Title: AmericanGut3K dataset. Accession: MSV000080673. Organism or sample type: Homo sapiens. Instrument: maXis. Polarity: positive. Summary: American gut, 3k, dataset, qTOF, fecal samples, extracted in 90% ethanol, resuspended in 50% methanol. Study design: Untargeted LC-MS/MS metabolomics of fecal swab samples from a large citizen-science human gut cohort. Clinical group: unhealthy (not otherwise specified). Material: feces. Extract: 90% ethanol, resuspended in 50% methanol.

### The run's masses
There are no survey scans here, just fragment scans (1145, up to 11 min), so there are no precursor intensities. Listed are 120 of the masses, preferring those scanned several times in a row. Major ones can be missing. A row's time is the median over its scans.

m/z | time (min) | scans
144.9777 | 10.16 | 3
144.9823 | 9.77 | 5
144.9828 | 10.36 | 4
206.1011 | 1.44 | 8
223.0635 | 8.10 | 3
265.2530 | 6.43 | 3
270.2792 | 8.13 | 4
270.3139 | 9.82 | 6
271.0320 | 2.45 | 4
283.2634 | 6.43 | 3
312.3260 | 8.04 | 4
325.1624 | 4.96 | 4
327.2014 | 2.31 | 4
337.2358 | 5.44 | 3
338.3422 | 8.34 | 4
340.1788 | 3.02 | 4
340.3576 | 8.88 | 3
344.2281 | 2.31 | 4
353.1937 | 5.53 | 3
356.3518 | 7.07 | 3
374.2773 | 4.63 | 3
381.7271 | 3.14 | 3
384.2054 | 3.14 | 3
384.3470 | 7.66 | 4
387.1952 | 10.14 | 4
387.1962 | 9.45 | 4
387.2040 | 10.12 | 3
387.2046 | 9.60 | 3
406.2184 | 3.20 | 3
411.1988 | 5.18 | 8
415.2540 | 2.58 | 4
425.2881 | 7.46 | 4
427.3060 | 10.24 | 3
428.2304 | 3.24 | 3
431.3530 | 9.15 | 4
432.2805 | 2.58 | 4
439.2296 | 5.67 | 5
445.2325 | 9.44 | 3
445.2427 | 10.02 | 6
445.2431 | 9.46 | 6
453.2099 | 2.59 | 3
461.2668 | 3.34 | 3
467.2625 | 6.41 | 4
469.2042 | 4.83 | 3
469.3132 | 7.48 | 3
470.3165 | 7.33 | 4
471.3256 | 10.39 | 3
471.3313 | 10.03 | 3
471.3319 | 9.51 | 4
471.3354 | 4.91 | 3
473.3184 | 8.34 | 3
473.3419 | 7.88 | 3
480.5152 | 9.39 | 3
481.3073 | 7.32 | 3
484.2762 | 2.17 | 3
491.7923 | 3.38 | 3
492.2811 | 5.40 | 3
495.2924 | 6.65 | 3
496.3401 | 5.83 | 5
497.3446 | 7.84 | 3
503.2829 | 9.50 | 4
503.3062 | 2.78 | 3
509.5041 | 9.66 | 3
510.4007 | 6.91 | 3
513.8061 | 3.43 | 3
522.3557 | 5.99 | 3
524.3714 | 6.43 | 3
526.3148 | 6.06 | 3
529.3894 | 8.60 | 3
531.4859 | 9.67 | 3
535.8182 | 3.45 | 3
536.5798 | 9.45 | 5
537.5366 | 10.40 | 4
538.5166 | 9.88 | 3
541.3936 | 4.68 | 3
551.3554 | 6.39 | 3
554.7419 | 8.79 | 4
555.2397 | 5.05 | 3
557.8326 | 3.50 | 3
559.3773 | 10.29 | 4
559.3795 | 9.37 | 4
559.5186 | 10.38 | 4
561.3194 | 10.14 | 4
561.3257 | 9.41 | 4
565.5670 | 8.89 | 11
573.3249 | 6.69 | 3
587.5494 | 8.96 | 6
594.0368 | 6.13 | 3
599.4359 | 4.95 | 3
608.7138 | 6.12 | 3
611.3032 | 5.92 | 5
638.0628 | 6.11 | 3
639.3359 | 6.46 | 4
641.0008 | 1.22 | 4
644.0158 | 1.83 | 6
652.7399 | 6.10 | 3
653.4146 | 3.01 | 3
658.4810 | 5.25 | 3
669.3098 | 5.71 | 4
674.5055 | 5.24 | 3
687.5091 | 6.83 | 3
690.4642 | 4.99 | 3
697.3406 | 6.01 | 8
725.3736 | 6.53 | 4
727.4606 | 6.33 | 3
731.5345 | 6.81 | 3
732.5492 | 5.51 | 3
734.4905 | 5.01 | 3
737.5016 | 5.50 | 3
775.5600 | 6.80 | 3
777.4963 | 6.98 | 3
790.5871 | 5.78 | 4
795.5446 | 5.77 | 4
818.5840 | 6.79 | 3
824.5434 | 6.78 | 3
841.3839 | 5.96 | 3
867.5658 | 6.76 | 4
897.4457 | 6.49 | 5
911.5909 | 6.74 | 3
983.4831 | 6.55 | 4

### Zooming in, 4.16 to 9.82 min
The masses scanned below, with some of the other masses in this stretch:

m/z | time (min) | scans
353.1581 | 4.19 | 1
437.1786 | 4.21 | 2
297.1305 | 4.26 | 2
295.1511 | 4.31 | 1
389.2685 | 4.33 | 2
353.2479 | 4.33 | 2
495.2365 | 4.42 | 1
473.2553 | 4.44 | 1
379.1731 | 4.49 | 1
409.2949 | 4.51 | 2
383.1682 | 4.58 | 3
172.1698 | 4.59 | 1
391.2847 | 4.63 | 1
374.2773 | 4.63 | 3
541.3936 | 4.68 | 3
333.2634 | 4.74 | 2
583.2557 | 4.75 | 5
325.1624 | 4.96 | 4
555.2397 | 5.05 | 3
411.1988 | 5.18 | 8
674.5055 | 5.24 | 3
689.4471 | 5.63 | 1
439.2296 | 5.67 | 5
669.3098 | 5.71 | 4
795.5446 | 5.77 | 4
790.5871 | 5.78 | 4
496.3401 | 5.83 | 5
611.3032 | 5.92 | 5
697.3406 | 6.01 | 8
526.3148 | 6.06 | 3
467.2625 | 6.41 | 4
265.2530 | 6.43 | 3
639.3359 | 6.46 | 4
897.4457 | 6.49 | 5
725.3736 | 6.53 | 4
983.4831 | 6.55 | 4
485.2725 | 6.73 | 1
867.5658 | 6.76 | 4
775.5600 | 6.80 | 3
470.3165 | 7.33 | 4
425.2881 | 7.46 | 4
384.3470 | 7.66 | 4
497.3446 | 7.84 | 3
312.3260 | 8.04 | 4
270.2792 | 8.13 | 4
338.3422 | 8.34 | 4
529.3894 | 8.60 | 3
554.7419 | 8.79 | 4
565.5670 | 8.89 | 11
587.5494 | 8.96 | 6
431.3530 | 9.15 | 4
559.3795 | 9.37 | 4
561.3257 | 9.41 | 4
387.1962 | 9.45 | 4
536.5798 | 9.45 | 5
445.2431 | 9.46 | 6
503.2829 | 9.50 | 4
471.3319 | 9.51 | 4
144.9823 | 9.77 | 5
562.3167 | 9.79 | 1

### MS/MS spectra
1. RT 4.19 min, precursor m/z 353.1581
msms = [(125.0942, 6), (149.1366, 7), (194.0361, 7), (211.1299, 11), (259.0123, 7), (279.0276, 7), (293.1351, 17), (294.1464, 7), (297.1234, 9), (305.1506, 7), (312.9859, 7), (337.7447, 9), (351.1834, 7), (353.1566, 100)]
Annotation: Tentative composition C16H26NaO7+. A better scan would help confirm this.

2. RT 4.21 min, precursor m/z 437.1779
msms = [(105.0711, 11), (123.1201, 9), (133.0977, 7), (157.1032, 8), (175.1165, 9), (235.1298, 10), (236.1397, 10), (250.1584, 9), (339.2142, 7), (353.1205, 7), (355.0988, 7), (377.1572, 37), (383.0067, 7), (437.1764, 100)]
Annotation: Tentative composition C20H30NaO9+.

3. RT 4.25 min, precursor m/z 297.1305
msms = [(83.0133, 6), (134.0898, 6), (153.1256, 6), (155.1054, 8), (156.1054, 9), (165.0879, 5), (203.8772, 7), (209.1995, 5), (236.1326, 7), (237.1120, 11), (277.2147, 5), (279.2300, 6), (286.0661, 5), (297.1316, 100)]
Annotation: Tentative composition C13H22NaO6+. A better scan would help confirm this.

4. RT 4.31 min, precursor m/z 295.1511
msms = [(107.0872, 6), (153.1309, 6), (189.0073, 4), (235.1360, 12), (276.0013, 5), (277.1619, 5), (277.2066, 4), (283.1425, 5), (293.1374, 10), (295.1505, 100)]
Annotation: Tentative composition C14H24NaO5+. A better scan would help confirm this.

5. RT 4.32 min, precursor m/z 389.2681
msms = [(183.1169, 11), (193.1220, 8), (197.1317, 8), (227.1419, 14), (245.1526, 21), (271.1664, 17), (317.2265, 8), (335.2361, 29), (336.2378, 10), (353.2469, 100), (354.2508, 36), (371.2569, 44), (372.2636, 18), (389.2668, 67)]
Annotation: Tentatively 7-Ketodeoxycholic acid, CC(CCC(=O)O)C1CCC2C3C(=O)CC4CC(O)CCC4(C)C3CC(O)C12C (C24H38O5, [M+H-H2O]+). (p = 0.70).
Peaks: 389.2668 precursor; 372.2636 C24H36O3+•; 371.2569 C24H35O3+ (H2O lost); 353.2469 C24H33O2+ (2 H2O lost); 335.2361 C24H31O+ (3 H2O lost); 317.2265 C24H29+; 245.1526 C16H21O2+; 227.1419 C16H19O+; 197.1317 C15H17+; 193.1220 C12H17O2+; 183.1169 C14H15+
Candidates, with the chance of each: 7-Ketodeoxycholic acid, CC(CCC(=O)O)C1CCC2C3C(=O)CC4CC(O)CCC4(C)C3CC(O)C12C as [M+H-H2O]+, p=70%; CC(CCC(=O)O)C1CCC2C3=CCC4CC(O)CCC4(C)C3=CC(O)C21C as [M+H]+, p=4%; not listed, p=26%

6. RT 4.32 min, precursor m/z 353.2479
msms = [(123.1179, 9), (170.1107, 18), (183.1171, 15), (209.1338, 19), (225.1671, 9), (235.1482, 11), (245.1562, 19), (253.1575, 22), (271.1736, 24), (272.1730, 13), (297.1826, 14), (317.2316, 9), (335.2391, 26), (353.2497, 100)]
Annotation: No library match. No formula scored well.

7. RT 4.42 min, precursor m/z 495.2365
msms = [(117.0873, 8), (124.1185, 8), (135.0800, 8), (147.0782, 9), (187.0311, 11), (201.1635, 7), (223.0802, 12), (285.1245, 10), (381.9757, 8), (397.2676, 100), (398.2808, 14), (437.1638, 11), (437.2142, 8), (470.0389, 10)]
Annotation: Tentative composition C27H36NaO7+. This ion alone may not settle the call. Some main peaks are unassigned, so the spectrum may be mixed.

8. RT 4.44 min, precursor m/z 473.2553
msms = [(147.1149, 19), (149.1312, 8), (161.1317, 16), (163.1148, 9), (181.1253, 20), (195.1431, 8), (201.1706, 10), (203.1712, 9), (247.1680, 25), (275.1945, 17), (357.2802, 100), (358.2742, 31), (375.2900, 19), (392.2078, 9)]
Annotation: Likely formula C24H40O7S ([M+H]+, ion C24H41O7S+). (p = 0.83).
Peaks: 375.2900 C24H39O3+ (H2O4S lost); 357.2802 C21H41O2S+; 247.1680 C16H23O2+; 163.1148 C8H19OS+; 161.1317 C12H17+; 149.1312 C11H17+

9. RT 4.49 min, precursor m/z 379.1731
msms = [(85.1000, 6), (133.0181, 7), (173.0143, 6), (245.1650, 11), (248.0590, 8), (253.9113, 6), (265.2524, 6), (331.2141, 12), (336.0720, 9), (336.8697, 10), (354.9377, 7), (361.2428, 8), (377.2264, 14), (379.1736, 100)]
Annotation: Tentative composition C18H28NaO7+. A better scan would help confirm this.

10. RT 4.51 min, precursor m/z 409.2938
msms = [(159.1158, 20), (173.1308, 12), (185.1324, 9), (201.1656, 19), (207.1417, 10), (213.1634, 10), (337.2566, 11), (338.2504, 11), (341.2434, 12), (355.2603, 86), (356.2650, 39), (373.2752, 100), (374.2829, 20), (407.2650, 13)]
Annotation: [M+H]+ of C24H40O5; a weak lead is Muricholic acid, CC(CCC(=O)O)C1CCC2C3C(O)C(O)C4CC(O)CCC4(C)C3CCC12C or something close to it. (p = 0.56).
Peaks: 374.2829 C24H38O3+•; 373.2752 C24H37O3+ (2 H2O lost); 355.2603 C24H35O2+ (3 H2O lost); 213.1634 C16H21+; 185.1324 C14H17+; 159.1158 C12H15+
Candidates for C24H40O5 [M+H]+, with the chance of each: Muricholic acid, CC(CCC(=O)O)C1CCC2C3C(O)C(O)C4CC(O)CCC4(C)C3CCC12C, p=14%; 1,3,12-Trihydroxycholan-24-oic acid, CC(CCC(=O)O)C1CCC2C3CCC4CC(O)CC(O)C4(C)C3CC(O)C12C, p=6%; 1beta,3alpha,7alpha-Trihydroxy-5beta-cholan-24-oic Acid, CC(CCC(=O)O)C1CCC2C3C(O)CC4CC(O)CC(O)C4(C)C3CCC12C, p=5%; cholic acid, CC(CCC(=O)O)C1CCC2C3C(O)CC4CC(O)CCC4(C)C3CC(O)C12C, p=3%; not listed, p=72%

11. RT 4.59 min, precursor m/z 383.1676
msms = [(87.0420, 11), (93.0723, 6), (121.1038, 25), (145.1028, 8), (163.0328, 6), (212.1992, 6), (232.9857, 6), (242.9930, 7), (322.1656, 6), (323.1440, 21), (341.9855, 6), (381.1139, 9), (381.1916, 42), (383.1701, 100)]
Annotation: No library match. No formula scored well.

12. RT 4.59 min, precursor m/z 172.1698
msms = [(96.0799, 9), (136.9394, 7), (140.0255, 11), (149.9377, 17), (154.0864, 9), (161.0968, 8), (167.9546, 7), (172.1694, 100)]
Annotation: Tentative composition C10H22NO+.

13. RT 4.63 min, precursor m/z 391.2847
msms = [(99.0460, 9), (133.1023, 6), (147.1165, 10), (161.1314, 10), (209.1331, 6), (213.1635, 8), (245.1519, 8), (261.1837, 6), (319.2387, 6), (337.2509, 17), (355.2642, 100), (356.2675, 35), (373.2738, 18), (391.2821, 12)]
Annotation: Likely cholic acid, CC(CCC(=O)O)C1CCC2C3C(O)CC4CC(O)CCC4(C)C3CC(O)C12C or a close isomer (C24H40O5, [M+H-H2O]+). (p = 0.73). Likely class: Steroids and steroid derivatives.
Peaks: 391.2821 precursor; 373.2738 C24H37O3+ (H2O lost); 355.2642 C24H35O2+ (2 H2O lost); 337.2509 C24H33O+ (3 H2O lost); 261.1837 C17H25O2+; 245.1519 C16H21O2+; 213.1635 C16H21+; 209.1331 C16H17+; 161.1314 C12H17+; 147.1165 C11H15+
Candidates, with the chance of each: cholic acid, CC(CCC(=O)O)C1CCC2C3C(O)CC4CC(O)CCC4(C)C3CC(O)C12C as [M+H-H2O]+, p=35%; CC(CCC(=O)O)C1CCC2C3CCC4CC(O)CCC4(C)C34OC4CC12C as [M+H]+, p=4%; 3beta-Hydroxy-11-oxo-5beta-cholan-24-oic Acid, CC(CCC(=O)O)C1CCC2C3CCC4CC(O)CCC4(C)C3C(=O)CC12C as [M+H]+, p=4%; CC(CCC(=O)O)C1CCC2C3C(O)CC4CC(O)CCC4(C)C3C(O)CC12C as [M+H-H2O]+, p=4%; 3alpha,12alpha,15alpha-Trihydroxy-5beta-cholan-24-oic Acid, CC(CCC(=O)O)C1CC(O)C2C3CCC4CC(O)CCC4(C)C3CC(O)C12C as [M+H-H2O]+, p=4%; not listed, p=49%

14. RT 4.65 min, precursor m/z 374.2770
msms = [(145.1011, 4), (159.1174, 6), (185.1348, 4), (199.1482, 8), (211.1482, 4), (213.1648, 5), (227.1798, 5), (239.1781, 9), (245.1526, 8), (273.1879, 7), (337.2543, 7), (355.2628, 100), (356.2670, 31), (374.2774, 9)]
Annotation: Tentative composition C24H37O3+. The selected precursor is its M+1 isotope peak. (p = 0.82)

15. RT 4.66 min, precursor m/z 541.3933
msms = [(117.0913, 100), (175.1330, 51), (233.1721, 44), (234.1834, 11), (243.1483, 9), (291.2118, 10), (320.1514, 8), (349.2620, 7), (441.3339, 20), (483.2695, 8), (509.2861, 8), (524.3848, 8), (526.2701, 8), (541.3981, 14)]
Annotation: [M+H]+ of C27H56O10, probably PPG (9), CC(O)COC(C)COC(C)COC(C)COC(C)COC(C)COC(C)COC(C)COC(C)CO. (p = 0.83).
Peaks: 541.3981 precursor; 291.2118 C22H27+; 175.1330 C9H19O3+; 117.0913 C6H13O2+
Candidates for C27H56O10 [M+H]+, with the chance of each: PPG (9), CC(O)COC(C)COC(C)COC(C)COC(C)COC(C)COC(C)COC(C)COC(C)CO, p=83%; not listed, p=17%

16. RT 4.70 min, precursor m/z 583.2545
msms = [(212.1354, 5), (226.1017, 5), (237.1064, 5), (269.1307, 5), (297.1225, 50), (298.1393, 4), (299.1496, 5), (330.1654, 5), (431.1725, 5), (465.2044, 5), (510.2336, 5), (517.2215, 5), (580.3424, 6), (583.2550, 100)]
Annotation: Tentative composition C33H35N4O6+. (p = 0.79).
Peaks: 583.2550 precursor; 517.2215 C32H29N4O3+; 330.1654 C14H24N3O6+; 298.1393 C13H20N3O5+; 297.1225 C17H17N2O3+; 269.1307 C21H17+; 237.1064 C8H17N2O6+; 226.1017 C6H16N3O6+

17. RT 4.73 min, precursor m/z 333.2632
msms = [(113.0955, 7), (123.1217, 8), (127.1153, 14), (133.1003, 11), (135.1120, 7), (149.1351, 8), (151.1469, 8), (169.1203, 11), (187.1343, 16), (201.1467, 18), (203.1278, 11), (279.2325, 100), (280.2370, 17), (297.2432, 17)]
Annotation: Likely formula C18H36O5 ([M+H]+, ion C18H37O5+). A better scan would help confirm this. (p = 0.76).
Peaks: 297.2432 C18H33O3+ (2 H2O lost); 279.2325 C18H31O2+ (3 H2O lost); 203.1278 C10H19O4+; 151.1469 C11H19+; 133.1003 C10H13+; 113.0955 C7H13O+

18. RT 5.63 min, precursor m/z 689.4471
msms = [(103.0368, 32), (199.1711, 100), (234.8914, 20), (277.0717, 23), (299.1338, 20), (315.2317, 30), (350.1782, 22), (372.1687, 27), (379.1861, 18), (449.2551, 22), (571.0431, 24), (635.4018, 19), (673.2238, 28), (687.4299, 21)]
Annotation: Tentative composition C32H66NO14+. The selected precursor is its M+1 isotope peak.

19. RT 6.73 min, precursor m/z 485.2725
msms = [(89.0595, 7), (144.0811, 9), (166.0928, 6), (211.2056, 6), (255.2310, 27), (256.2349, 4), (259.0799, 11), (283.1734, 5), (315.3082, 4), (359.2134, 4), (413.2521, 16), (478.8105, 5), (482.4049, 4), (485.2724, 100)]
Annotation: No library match. No formula scored well. By mass alone: 144.0811 C10H10N+, 89.0595 C4H9O2+.

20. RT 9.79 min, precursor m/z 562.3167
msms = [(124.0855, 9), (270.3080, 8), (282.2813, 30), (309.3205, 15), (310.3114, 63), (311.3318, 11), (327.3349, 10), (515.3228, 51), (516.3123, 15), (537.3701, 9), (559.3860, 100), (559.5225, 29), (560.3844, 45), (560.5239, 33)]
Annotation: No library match. No formula scored well. Neutral losses: CH2O2 to 516.3123.

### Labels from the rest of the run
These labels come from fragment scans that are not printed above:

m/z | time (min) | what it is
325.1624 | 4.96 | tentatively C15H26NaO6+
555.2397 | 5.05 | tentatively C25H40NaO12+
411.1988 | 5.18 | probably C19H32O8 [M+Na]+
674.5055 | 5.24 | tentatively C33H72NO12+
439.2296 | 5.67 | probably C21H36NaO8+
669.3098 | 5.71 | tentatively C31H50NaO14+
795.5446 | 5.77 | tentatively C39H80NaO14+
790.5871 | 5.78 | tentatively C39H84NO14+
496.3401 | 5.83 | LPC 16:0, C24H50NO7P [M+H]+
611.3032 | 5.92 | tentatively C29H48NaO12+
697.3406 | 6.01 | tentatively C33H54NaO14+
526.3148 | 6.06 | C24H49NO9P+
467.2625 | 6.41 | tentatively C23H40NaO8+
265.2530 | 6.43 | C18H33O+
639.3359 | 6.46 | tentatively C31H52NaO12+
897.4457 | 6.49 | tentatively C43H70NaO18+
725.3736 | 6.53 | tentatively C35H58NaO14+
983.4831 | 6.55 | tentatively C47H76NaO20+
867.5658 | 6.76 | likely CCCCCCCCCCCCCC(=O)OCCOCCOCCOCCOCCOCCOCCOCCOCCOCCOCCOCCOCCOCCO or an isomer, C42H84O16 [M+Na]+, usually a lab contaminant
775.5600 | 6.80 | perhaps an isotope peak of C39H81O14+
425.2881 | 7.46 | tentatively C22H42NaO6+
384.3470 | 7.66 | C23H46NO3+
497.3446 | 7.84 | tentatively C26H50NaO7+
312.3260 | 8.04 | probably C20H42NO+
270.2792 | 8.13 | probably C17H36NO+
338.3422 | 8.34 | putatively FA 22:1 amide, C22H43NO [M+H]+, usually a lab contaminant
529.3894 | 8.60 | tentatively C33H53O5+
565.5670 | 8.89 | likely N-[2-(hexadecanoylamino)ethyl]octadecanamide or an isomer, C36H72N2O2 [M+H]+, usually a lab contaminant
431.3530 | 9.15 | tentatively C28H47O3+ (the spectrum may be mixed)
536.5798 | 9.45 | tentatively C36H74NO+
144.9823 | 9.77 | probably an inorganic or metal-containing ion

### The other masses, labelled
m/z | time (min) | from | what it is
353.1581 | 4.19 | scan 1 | tentatively C16H26NaO7+
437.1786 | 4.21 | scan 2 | tentatively C20H30NaO9+
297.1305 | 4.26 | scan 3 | tentatively C13H22NaO6+
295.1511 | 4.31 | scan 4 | tentatively C14H24NaO5+
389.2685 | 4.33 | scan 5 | tentatively 7-Ketodeoxycholic acid, C24H38O5 [M+H-H2O]+
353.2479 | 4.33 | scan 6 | unknown
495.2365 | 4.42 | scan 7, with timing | tentatively C27H36NaO7+ (the spectrum may be mixed), though it may just be [M+Na]+ of the molecule that gives 473.2553 (C24H40O7S)
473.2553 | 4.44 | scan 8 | probably C24H40O7S [M+H]+
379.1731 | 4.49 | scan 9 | tentatively C18H28NaO7+
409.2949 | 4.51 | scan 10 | tentatively Muricholic acid or an isomer, C24H40O5 [M+H]+
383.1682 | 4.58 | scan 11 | unknown
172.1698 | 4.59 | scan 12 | tentatively C10H22NO+
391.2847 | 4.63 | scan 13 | likely cholic acid or an isomer, C24H40O5 [M+H-H2O]+
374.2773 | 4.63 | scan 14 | perhaps an isotope peak of C24H37O3+
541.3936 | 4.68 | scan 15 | likely PPG (9), C27H56O10 [M+H]+, usually a lab contaminant
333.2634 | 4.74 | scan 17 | probably C18H36O5 [M+H]+
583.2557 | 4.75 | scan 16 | tentatively C33H35N4O6+
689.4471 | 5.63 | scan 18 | perhaps an isotope peak of C32H66NO14+
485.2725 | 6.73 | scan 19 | unknown
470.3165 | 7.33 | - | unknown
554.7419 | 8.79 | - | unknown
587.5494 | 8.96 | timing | probably [M+Na]+ of the molecule that gives 565.5670 (likely N-[2-(hexadecanoylamino)ethyl]octadecanamide or an isomer), usually a lab contaminant
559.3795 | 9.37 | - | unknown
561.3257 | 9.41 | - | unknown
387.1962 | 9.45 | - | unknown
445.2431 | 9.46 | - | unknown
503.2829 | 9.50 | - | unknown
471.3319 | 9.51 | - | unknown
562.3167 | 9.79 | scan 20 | unknown

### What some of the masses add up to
- At 8.89 min, 2 masses probably come from one molecule, likely N-[2-(hexadecanoylamino)ethyl]octadecanamide or an isomer (C36H72N2O2), usually a lab contaminant: 565.5670 [M+H]+ and 587.5494 [M+Na]+.